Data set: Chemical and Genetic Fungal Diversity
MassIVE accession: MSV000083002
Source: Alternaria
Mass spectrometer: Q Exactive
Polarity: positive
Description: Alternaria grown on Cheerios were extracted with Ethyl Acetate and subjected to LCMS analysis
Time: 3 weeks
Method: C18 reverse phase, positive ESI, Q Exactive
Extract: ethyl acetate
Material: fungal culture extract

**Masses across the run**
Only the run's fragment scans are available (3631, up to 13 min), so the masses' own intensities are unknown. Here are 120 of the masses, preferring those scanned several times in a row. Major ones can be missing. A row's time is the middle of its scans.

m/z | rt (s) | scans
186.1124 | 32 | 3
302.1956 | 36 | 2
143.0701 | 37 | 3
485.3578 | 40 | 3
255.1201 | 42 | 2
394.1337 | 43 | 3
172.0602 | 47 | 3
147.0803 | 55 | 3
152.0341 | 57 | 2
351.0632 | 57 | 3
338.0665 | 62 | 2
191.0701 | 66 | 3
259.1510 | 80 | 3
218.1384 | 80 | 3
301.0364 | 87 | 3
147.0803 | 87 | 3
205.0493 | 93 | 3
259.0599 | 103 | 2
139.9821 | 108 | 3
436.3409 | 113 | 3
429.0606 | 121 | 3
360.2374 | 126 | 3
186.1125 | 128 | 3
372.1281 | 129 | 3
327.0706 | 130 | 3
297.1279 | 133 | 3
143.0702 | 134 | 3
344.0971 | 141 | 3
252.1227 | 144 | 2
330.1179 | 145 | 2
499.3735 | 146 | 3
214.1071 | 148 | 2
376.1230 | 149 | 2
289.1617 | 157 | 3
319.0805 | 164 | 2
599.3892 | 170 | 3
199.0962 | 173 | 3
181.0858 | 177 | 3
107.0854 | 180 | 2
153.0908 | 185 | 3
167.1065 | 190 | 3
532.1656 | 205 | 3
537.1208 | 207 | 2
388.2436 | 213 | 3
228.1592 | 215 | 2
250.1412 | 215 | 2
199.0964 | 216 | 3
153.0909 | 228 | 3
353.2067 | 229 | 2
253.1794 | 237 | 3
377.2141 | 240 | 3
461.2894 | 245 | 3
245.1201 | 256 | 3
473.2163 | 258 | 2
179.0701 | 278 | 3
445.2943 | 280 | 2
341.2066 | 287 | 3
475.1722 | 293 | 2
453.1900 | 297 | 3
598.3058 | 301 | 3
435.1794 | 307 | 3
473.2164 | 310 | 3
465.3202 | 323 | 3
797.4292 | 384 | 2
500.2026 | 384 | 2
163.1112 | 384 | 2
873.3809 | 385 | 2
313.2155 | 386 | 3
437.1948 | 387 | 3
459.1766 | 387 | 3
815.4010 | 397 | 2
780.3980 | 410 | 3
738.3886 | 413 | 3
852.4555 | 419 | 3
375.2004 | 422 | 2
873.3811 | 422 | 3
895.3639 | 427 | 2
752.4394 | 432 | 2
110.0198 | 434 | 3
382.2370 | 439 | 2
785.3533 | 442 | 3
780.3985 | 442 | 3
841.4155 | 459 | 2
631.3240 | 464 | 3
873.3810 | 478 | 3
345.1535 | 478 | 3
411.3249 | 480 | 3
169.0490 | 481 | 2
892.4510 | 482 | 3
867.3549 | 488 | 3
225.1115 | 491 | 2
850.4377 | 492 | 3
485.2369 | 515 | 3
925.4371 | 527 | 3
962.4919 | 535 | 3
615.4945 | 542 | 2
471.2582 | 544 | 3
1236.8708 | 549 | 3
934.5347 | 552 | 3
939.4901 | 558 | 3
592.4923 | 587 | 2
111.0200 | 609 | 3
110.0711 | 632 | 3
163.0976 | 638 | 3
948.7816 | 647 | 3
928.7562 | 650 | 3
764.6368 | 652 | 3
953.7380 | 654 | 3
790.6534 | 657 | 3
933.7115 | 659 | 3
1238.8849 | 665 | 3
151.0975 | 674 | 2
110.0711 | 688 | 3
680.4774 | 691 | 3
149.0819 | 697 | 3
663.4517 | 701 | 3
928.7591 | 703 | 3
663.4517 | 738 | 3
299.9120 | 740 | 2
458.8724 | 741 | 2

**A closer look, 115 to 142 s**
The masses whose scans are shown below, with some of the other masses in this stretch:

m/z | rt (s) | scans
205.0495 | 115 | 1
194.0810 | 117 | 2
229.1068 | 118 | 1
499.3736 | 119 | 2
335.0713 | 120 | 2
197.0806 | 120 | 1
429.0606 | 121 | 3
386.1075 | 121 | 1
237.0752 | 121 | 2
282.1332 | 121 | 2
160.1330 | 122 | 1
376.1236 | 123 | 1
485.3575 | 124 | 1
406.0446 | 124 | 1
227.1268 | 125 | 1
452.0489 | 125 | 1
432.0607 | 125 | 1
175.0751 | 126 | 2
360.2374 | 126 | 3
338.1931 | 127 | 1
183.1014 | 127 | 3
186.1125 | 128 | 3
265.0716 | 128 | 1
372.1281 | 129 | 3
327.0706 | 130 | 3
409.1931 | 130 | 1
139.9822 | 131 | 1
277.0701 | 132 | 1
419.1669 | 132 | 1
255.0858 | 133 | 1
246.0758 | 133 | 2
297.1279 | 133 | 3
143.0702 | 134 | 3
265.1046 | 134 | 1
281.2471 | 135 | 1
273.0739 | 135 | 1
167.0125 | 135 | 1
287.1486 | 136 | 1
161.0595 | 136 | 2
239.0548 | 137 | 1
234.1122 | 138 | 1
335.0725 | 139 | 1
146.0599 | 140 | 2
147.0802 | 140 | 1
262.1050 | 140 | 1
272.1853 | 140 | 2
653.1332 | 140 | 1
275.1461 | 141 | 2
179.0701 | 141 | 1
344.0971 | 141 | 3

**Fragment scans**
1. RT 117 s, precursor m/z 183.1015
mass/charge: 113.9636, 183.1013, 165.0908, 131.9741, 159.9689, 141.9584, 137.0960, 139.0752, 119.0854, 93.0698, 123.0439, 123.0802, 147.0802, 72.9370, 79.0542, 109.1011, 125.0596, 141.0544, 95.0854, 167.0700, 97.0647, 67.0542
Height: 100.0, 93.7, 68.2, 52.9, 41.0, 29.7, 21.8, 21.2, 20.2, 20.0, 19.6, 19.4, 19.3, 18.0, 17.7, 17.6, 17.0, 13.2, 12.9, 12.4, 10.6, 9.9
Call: Best ion formula, uncertain: C10H15O3+. Estimated probability 0.85.
Peak formulas, by exact mass: m/z 183.1013 C10H15O3+ precursor | m/z 167.0700 C9H11O3+ | m/z 165.0908 C10H13O2+ | m/z 147.0802 C10H11O+ | m/z 141.0544 C7H9O3+ | m/z 139.0752 C8H11O2+ | m/z 137.0960 C9H13O+ | m/z 125.0596 C7H9O2+ | m/z 123.0802 C8H11O+ | m/z 123.0439 C7H7O2+ | m/z 119.0854 C9H11+ | m/z 109.1011 C8H13+ | m/z 97.0647 C6H9O+ | m/z 95.0854 C7H11+ | m/z 93.0698 C7H9+ | m/z 79.0542 C6H7+ | m/z 67.0542 C5H7+

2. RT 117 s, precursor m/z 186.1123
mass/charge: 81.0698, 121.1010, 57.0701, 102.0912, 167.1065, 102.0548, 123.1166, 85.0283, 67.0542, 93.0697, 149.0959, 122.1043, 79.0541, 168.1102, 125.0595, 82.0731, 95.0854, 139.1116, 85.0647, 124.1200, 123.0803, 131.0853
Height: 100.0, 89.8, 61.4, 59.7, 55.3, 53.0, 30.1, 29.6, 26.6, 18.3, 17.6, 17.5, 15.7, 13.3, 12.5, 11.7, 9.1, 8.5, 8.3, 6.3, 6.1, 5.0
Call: Ion C9H16NO3+, likely [M+H]+ of C9H15NO3; structure open. A better scan would help confirm this. Estimated probability 0.77.
Peak formulas, by exact mass: m/z 125.0595 C7H9O2+ | m/z 123.0803 C8H11O+ | m/z 102.0912 C5H12NO+ | m/z 102.0548 C4H8NO2+ | m/z 95.0854 C7H11+ | m/z 93.0697 C7H9+ | m/z 85.0647 C5H9O+ | m/z 85.0283 C4H5O2+ | m/z 81.0698 C6H9+ | m/z 79.0541 C6H7+ | m/z 67.0542 C5H7+ | m/z 57.0701 C4H9+
Ranked candidates for C9H15NO3 [M+H]+: CC(=O)CC(=O)NC(=O)CC(C)C (in silico): 0.06 | 2-methyl-N-(3-oxobutanoyl)butanamide, CCC(C)C(=O)NC(=O)CC(C)=O: 0.05 | N-(3-oxobutanoyl)pentanamide, CCCCC(=O)NC(=O)CC(C)=O: 0.04 | not listed: 0.85

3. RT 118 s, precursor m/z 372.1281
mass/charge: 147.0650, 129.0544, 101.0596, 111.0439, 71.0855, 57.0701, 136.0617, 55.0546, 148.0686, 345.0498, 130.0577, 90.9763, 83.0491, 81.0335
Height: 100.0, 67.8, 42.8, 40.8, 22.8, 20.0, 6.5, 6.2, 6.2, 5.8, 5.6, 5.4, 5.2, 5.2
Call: Tentative formulas, best first: C16H22NO9+ 0.84. Top candidate: [M+NH4]+ of C16H18O9. If C16H22NO9+: assigned product ions: 147.0650 C6H11O4+, 129.0544 C6H9O3+, 111.0439 C6H7O2+, 101.0596 C5H9O2+, 83.0491 C5H7O+, 81.0335 C5H5O+, 71.0855 C5H11+, 57.0701 C4H9+, 55.0546 C4H7+.

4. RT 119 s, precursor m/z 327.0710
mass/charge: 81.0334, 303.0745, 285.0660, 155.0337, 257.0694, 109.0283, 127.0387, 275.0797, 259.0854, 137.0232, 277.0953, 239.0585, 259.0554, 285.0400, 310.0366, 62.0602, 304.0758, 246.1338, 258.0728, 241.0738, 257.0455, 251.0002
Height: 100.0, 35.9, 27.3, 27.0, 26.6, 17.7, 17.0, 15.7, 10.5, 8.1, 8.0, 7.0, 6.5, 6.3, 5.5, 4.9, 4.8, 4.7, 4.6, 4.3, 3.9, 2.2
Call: Best ion formula, uncertain: C14H15O9+. Another ion of the same compound would help confirm this. Estimated probability 0.66.
Peak formulas, by exact mass: m/z 155.0337 C7H7O4+ | m/z 137.0232 C7H5O3+ | m/z 127.0387 C6H7O3+ | m/z 109.0283 C6H5O2+ | m/z 81.0334 C5H5O+

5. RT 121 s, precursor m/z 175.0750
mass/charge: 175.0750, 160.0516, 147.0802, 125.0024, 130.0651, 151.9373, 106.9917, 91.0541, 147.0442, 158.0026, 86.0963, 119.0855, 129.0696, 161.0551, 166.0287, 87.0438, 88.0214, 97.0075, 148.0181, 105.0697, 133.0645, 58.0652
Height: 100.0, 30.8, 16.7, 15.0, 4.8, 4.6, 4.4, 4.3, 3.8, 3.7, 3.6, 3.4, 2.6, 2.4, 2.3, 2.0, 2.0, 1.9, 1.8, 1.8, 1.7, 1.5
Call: Neutral losses: CO to 147.0802, C2H4 to 147.0442. By mass alone: 130.0651 C9H8N+, 129.0696 C10H9+, 119.0855 C9H11+, 105.0697 C8H9+, 91.0541 C7H7+, 86.0963 C5H12N+.

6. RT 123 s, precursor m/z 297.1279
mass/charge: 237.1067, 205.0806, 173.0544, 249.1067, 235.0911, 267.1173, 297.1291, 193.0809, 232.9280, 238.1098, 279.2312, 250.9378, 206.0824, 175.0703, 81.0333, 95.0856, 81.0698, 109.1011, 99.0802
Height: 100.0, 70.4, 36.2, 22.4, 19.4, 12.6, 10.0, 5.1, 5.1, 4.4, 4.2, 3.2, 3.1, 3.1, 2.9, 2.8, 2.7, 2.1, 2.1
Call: Ion C9H18N6NaO4+, likely [M+Na]+ of C9H18N6O4; structure open. Estimated probability 0.74.
Peak formulas, by exact mass: m/z 297.1291 C9H18N6NaO4+ precursor | m/z 267.1173 C8H16N6NaO3+ | m/z 249.1067 C8H14N6NaO2+ | m/z 237.1067 C7H14N6NaO2+ | m/z 235.0911 C7H12N6NaO2+ | m/z 205.0806 C6H10N6NaO+
Ranked candidates for C9H18N6O4 [M+Na]+: COCN(CO)c1nc(N)nc(N(CO)COC)n1 (in silico): 0.12 | COCN(COC)c1nc(N)nc(N(CO)CO)n1: 0.07 | COCNc1nc(NCOC)nc(N(CO)CO)n1: 0.06 | not listed: 0.75

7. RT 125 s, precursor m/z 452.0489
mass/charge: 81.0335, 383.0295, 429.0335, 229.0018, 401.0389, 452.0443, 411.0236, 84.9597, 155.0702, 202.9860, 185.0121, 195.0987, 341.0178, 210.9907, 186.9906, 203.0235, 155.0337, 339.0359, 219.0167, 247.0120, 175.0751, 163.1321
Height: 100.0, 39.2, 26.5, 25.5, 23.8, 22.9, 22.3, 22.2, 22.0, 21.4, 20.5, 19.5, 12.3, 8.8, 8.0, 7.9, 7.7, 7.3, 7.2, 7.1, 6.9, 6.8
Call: By mass alone: 163.1321 C8H19O3+, 155.0702 C8H11O3+, 155.0337 C7H7O4+, 81.0335 C5H5O+.

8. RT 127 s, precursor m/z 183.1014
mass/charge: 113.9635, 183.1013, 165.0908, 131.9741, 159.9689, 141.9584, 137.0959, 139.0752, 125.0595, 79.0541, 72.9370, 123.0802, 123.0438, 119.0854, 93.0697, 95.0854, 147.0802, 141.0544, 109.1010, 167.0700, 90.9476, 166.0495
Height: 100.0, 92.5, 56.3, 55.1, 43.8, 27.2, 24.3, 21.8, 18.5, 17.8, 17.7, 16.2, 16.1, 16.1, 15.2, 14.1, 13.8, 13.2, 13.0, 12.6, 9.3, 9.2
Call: Best ion formula, uncertain: C10H15O3+. Estimated probability 0.85.
Peak formulas, by exact mass: m/z 183.1013 C10H15O3+ precursor | m/z 167.0700 C9H11O3+ | m/z 165.0908 C10H13O2+ | m/z 147.0802 C10H11O+ | m/z 141.0544 C7H9O3+ | m/z 139.0752 C8H11O2+ | m/z 137.0959 C9H13O+ | m/z 125.0595 C7H9O2+ | m/z 123.0802 C8H11O+ | m/z 123.0438 C7H7O2+ | m/z 119.0854 C9H11+ | m/z 109.1010 C8H13+ | m/z 95.0854 C7H11+ | m/z 93.0697 C7H9+ | m/z 79.0541 C6H7+

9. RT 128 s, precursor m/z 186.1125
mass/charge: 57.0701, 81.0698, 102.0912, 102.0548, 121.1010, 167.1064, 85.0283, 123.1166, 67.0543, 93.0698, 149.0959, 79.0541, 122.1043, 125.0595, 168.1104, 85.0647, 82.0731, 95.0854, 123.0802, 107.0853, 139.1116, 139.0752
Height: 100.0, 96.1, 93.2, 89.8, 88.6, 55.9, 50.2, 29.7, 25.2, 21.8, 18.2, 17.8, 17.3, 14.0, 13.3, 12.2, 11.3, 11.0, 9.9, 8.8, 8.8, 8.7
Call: Ion C9H16NO3+, likely [M+H]+ of C9H15NO3; structure open. Estimated probability 0.82.
Peak formulas, by exact mass: m/z 139.0752 C8H11O2+ | m/z 125.0595 C7H9O2+ | m/z 123.0802 C8H11O+ | m/z 107.0853 C8H11+ | m/z 102.0912 C5H12NO+ | m/z 102.0548 C4H8NO2+ | m/z 95.0854 C7H11+ | m/z 93.0698 C7H9+ | m/z 85.0647 C5H9O+ | m/z 85.0283 C4H5O2+ | m/z 81.0698 C6H9+ | m/z 79.0541 C6H7+ | m/z 67.0543 C5H7+ | m/z 57.0701 C4H9+
Ranked candidates for C9H15NO3 [M+H]+: CC(=O)CC(=O)NC(=O)CC(C)C (in silico): 0.07 | 2-methyl-N-(3-oxobutanoyl)butanamide, CCC(C)C(=O)NC(=O)CC(C)=O: 0.06 | N-(3-oxobutanoyl)pentanamide, CCCCC(=O)NC(=O)CC(C)=O: 0.04 | not listed: 0.83

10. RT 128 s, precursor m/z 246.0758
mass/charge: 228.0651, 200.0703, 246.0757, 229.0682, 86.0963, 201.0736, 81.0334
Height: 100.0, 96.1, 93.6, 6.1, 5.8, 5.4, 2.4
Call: Ion C13H12NO4+, likely [M+H]+ of C13H11NO4; structure open. Estimated probability 0.75.
Peak formulas, by exact mass: m/z 246.0757 C13H12NO4+ precursor | m/z 228.0651 C13H10NO3+ | m/z 200.0703 C12H10NO2+

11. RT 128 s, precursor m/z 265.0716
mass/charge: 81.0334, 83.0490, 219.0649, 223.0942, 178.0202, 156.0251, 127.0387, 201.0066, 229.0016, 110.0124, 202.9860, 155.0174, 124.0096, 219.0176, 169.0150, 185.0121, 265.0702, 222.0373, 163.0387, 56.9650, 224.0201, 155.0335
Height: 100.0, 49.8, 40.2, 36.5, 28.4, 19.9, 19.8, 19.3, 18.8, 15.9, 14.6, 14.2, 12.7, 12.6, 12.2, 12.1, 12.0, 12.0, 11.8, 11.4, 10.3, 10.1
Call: By mass alone: 155.0335 C7H7O4+, 127.0387 C6H7O3+, 83.0490 C5H7O+, 81.0334 C5H5O+.

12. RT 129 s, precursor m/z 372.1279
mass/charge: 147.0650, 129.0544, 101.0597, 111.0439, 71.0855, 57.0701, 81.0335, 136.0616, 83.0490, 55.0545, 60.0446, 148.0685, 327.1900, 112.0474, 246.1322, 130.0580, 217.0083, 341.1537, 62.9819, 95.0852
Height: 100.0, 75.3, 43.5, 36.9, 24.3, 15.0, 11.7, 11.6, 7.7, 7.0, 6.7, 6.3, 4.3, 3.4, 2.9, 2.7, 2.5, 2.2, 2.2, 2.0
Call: Tentative formulas, best first: C16H22NO9+ 0.82. If C16H22NO9+: fragments: 147.0650 C6H11O4+, 129.0544 C6H9O3+, 111.0439 C6H7O2+, 101.0597 C5H9O2+, 83.0490 C5H7O+, 81.0335 C5H5O+, 71.0855 C5H11+, 57.0701 C4H9+, 55.0545 C4H7+.

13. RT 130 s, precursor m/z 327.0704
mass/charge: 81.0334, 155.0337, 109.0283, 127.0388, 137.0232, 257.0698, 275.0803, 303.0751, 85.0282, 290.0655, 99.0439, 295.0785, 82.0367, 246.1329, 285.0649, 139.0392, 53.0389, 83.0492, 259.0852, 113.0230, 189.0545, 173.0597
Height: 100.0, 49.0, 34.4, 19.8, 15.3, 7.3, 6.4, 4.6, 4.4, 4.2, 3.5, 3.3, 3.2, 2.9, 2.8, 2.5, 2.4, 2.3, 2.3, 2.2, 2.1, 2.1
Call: Best ion formula, uncertain: C14H15O9+. Estimated probability 0.56.
Peak formulas, by exact mass: m/z 155.0337 C7H7O4+ | m/z 137.0232 C7H5O3+ | m/z 127.0388 C6H7O3+ | m/z 109.0283 C6H5O2+ | m/z 85.0282 C4H5O2+ | m/z 81.0334 C5H5O+

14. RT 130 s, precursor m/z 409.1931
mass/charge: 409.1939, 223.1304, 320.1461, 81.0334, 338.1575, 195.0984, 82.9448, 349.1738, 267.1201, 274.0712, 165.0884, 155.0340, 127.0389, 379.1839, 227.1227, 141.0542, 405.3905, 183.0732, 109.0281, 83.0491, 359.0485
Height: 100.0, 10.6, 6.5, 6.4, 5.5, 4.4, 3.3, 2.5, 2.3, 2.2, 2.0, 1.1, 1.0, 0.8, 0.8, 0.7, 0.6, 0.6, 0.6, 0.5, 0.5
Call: By mass alone: 155.0340 C7H7O4+, 141.0542 C7H9O3+, 127.0389 C6H7O3+, 109.0281 C6H5O2+, 81.0334 C5H5O+.

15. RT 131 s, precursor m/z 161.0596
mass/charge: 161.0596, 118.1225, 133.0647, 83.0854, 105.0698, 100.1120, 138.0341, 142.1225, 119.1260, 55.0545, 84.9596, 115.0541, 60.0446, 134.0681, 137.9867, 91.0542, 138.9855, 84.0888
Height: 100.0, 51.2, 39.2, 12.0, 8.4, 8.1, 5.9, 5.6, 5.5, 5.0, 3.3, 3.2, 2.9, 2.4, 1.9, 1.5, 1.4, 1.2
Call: Composition C10H9O2+; not identified further.

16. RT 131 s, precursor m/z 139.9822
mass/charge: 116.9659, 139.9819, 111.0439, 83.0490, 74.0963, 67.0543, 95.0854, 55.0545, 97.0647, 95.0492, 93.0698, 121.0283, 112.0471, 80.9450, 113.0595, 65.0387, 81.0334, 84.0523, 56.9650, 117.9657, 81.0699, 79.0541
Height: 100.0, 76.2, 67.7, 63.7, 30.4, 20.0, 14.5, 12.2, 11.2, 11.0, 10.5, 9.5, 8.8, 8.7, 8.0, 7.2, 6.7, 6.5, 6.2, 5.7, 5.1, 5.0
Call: Not annotated.

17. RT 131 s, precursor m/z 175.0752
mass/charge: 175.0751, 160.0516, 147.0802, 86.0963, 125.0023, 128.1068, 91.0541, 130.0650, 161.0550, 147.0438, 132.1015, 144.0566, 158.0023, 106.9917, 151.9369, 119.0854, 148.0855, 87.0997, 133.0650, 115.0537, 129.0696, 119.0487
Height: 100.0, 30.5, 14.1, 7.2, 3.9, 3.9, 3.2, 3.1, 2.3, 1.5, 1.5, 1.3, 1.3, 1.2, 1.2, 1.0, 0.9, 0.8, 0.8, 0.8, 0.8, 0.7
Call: Neutral losses: CO to 147.0802. By mass alone: 130.0650 C9H8N+, 128.1068 C7H14NO+, 91.0541 C7H7+, 86.0963 C5H12N+.

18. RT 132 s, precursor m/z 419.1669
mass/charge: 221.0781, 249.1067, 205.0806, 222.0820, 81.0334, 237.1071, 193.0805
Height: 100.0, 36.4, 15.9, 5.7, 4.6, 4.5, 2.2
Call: Best ion formula, uncertain: C20H28NaO8+. Estimated probability 0.84.
Peak formulas, by exact mass: m/z 221.0781 C10H14NaO4+ | m/z 81.0334 C5H5O+

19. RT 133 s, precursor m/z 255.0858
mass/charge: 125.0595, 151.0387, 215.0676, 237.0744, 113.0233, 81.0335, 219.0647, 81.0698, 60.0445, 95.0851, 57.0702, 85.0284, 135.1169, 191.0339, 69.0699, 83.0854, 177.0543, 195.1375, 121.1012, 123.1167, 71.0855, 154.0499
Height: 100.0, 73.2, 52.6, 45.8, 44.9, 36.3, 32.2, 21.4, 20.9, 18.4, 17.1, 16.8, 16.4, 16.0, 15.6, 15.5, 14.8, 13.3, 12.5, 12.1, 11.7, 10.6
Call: Ion C12H15O6+, likely [M+H]+ of C12H14O6; structure open. Estimated probability 0.99.
Peak formulas, by exact mass: m/z 237.0744 C12H13O5+ | m/z 219.0647 C12H11O4+ | m/z 191.0339 C10H7O4+ | m/z 177.0543 C10H9O3+ | m/z 151.0387 C8H7O3+ | m/z 125.0595 C7H9O2+ | m/z 123.1167 C9H15+ | m/z 121.1012 C9H13+ | m/z 113.0233 C5H5O3+ | m/z 95.0851 C7H11+ | m/z 85.0284 C4H5O2+ | m/z 83.0854 C6H11+ | m/z 81.0698 C6H9+ | m/z 81.0335 C5H5O+ | m/z 71.0855 C5H11+ | m/z 69.0699 C5H9+ | m/z 57.0702 C4H9+

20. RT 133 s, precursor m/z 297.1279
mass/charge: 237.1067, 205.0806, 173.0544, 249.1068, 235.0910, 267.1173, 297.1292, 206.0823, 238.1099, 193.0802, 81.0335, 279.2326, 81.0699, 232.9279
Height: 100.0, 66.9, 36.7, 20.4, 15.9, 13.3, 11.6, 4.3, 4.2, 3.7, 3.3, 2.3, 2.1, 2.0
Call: Ion C9H18N6NaO4+, likely [M+Na]+ of C9H18N6O4; structure open. Estimated probability 0.74.
Peak formulas, by exact mass: m/z 297.1292 C9H18N6NaO4+ precursor | m/z 267.1173 C8H16N6NaO3+ | m/z 249.1068 C8H14N6NaO2+ | m/z 237.1067 C7H14N6NaO2+ | m/z 235.0910 C7H12N6NaO2+ | m/z 205.0806 C6H10N6NaO+
Ranked candidates for C9H18N6O4 [M+Na]+: COCN(CO)c1nc(N)nc(N(CO)COC)n1 (in silico): 0.12 | COCN(COC)c1nc(N)nc(N(CO)CO)n1: 0.07 | COCNc1nc(NCOC)nc(N(CO)CO)n1: 0.06 | not listed: 0.75

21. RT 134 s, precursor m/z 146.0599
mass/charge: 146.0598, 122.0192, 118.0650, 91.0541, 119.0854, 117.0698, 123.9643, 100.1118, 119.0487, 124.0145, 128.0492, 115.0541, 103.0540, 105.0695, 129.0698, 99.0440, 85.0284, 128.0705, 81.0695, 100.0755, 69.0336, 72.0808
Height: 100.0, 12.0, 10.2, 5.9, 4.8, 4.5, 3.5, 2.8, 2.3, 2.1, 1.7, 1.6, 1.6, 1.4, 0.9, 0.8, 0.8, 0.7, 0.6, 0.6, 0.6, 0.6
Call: Best ion formula, uncertain: C9H8NO+.

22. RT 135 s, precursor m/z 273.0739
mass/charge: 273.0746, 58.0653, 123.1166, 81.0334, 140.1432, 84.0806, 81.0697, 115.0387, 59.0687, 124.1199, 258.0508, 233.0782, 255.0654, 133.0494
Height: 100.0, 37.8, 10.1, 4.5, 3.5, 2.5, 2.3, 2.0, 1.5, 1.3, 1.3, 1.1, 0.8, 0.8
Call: Best ion formula, uncertain: C15H13O5+.

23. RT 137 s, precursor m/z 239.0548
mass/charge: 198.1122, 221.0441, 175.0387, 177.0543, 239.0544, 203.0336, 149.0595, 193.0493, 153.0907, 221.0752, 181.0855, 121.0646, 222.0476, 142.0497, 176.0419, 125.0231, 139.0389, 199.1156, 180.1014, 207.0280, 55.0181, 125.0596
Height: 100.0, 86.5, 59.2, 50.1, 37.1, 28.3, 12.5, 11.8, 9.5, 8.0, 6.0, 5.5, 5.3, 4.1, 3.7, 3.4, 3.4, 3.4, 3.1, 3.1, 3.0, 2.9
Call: Ion C11H11O6+, likely [M+H]+ of C11H10O6; structure open. Estimated probability 0.82.
Peak formulas, by exact mass: m/z 239.0544 C11H11O6+ precursor | m/z 221.0441 C11H9O5+ | m/z 203.0336 C11H7O4+ | m/z 193.0493 C10H9O4+ | m/z 177.0543 C10H9O3+ | m/z 175.0387 C10H7O3+ | m/z 149.0595 C9H9O2+ | m/z 121.0646 C8H9O+

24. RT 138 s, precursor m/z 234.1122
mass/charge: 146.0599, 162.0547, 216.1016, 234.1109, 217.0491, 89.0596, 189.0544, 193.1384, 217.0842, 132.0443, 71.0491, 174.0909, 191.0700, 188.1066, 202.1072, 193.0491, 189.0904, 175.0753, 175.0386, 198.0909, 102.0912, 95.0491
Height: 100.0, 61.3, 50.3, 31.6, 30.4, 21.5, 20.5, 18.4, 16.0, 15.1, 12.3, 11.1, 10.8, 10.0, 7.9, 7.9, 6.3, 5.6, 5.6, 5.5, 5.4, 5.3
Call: Ion C13H16NO3+, likely [M+H]+ of C13H15NO3; structure open. Estimated probability 0.88.
Peak formulas, by exact mass: m/z 234.1109 C13H16NO3+ precursor | m/z 216.1016 C13H14NO2+ | m/z 198.0909 C13H12NO+ | m/z 191.0700 C11H11O3+ | m/z 189.0904 C12H13O2+ | m/z 189.0544 C11H9O3+ | m/z 188.1066 C12H14NO+ | m/z 175.0753 C11H11O2+ | m/z 175.0386 C10H7O3+ | m/z 174.0909 C11H12NO+ | m/z 162.0547 C9H8NO2+ | m/z 146.0599 C9H8NO+ | m/z 132.0443 C8H6NO+ | m/z 102.0912 C5H12NO+ | m/z 95.0491 C6H7O+ | m/z 71.0491 C4H7O+

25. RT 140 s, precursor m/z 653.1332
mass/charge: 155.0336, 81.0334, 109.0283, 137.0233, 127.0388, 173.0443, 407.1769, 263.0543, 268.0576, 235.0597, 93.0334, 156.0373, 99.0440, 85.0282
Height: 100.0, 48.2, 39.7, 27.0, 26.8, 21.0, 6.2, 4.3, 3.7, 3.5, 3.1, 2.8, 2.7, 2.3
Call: C28H29O18+ fits the precursor's mass; [M+H]+ of C28H28O18. Structure not assigned.
Peak formulas, by exact mass: m/z 263.0543 C13H11O6+ | m/z 173.0443 C7H9O5+ | m/z 155.0336 C7H7O4+ | m/z 137.0233 C7H5O3+ | m/z 127.0388 C6H7O3+ | m/z 109.0283 C6H5O2+ | m/z 81.0334 C5H5O+

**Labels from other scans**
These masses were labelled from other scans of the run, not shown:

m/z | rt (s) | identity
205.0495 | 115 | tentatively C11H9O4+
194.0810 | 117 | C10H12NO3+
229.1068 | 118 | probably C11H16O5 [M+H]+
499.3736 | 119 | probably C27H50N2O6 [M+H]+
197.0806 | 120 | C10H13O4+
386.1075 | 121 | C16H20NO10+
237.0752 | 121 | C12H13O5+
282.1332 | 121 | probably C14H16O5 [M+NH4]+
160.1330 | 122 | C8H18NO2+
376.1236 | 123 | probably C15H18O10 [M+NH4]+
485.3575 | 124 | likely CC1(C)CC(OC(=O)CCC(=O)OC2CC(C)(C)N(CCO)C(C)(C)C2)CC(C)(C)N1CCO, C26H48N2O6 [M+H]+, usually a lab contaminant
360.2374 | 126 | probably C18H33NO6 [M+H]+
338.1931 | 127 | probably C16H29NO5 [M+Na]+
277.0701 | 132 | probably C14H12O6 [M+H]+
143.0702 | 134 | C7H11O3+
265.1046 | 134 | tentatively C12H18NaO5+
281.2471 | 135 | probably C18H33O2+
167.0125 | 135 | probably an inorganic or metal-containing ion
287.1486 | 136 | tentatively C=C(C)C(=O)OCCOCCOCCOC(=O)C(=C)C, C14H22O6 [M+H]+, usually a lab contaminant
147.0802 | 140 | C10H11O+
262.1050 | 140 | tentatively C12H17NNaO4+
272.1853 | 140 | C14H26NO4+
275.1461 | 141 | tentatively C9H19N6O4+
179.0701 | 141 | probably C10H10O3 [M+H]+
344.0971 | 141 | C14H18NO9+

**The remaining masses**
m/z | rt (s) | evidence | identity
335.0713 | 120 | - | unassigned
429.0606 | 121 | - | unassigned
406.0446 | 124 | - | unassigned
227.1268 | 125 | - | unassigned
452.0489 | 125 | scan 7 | unassigned
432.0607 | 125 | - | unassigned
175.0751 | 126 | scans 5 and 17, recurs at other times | unassigned (perhaps background, or a peak's tail)
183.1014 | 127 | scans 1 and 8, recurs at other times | tentatively C10H15O3+ (perhaps background, or a peak's tail)
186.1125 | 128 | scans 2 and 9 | probably C9H15NO3 [M+H]+
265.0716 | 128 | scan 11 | unassigned
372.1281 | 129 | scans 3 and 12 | unassigned
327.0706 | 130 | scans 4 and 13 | tentatively C14H15O9+
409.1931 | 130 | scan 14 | unassigned
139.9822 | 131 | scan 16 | unassigned
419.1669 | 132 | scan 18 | tentatively C20H28NaO8+
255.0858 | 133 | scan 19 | probably C12H14O6 [M+H]+
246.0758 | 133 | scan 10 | probably C13H11NO4 [M+H]+
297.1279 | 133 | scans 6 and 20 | probably C9H18N6O4 [M+Na]+
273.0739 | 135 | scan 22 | tentatively C15H13O5+
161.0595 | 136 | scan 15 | probably C10H9O2+
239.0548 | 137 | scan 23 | probably C11H10O6 [M+H]+
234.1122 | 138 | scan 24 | probably C13H15NO3 [M+H]+
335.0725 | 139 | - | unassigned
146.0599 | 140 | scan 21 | tentatively C9H8NO+
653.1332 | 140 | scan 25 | probably C28H28O18 [M+H]+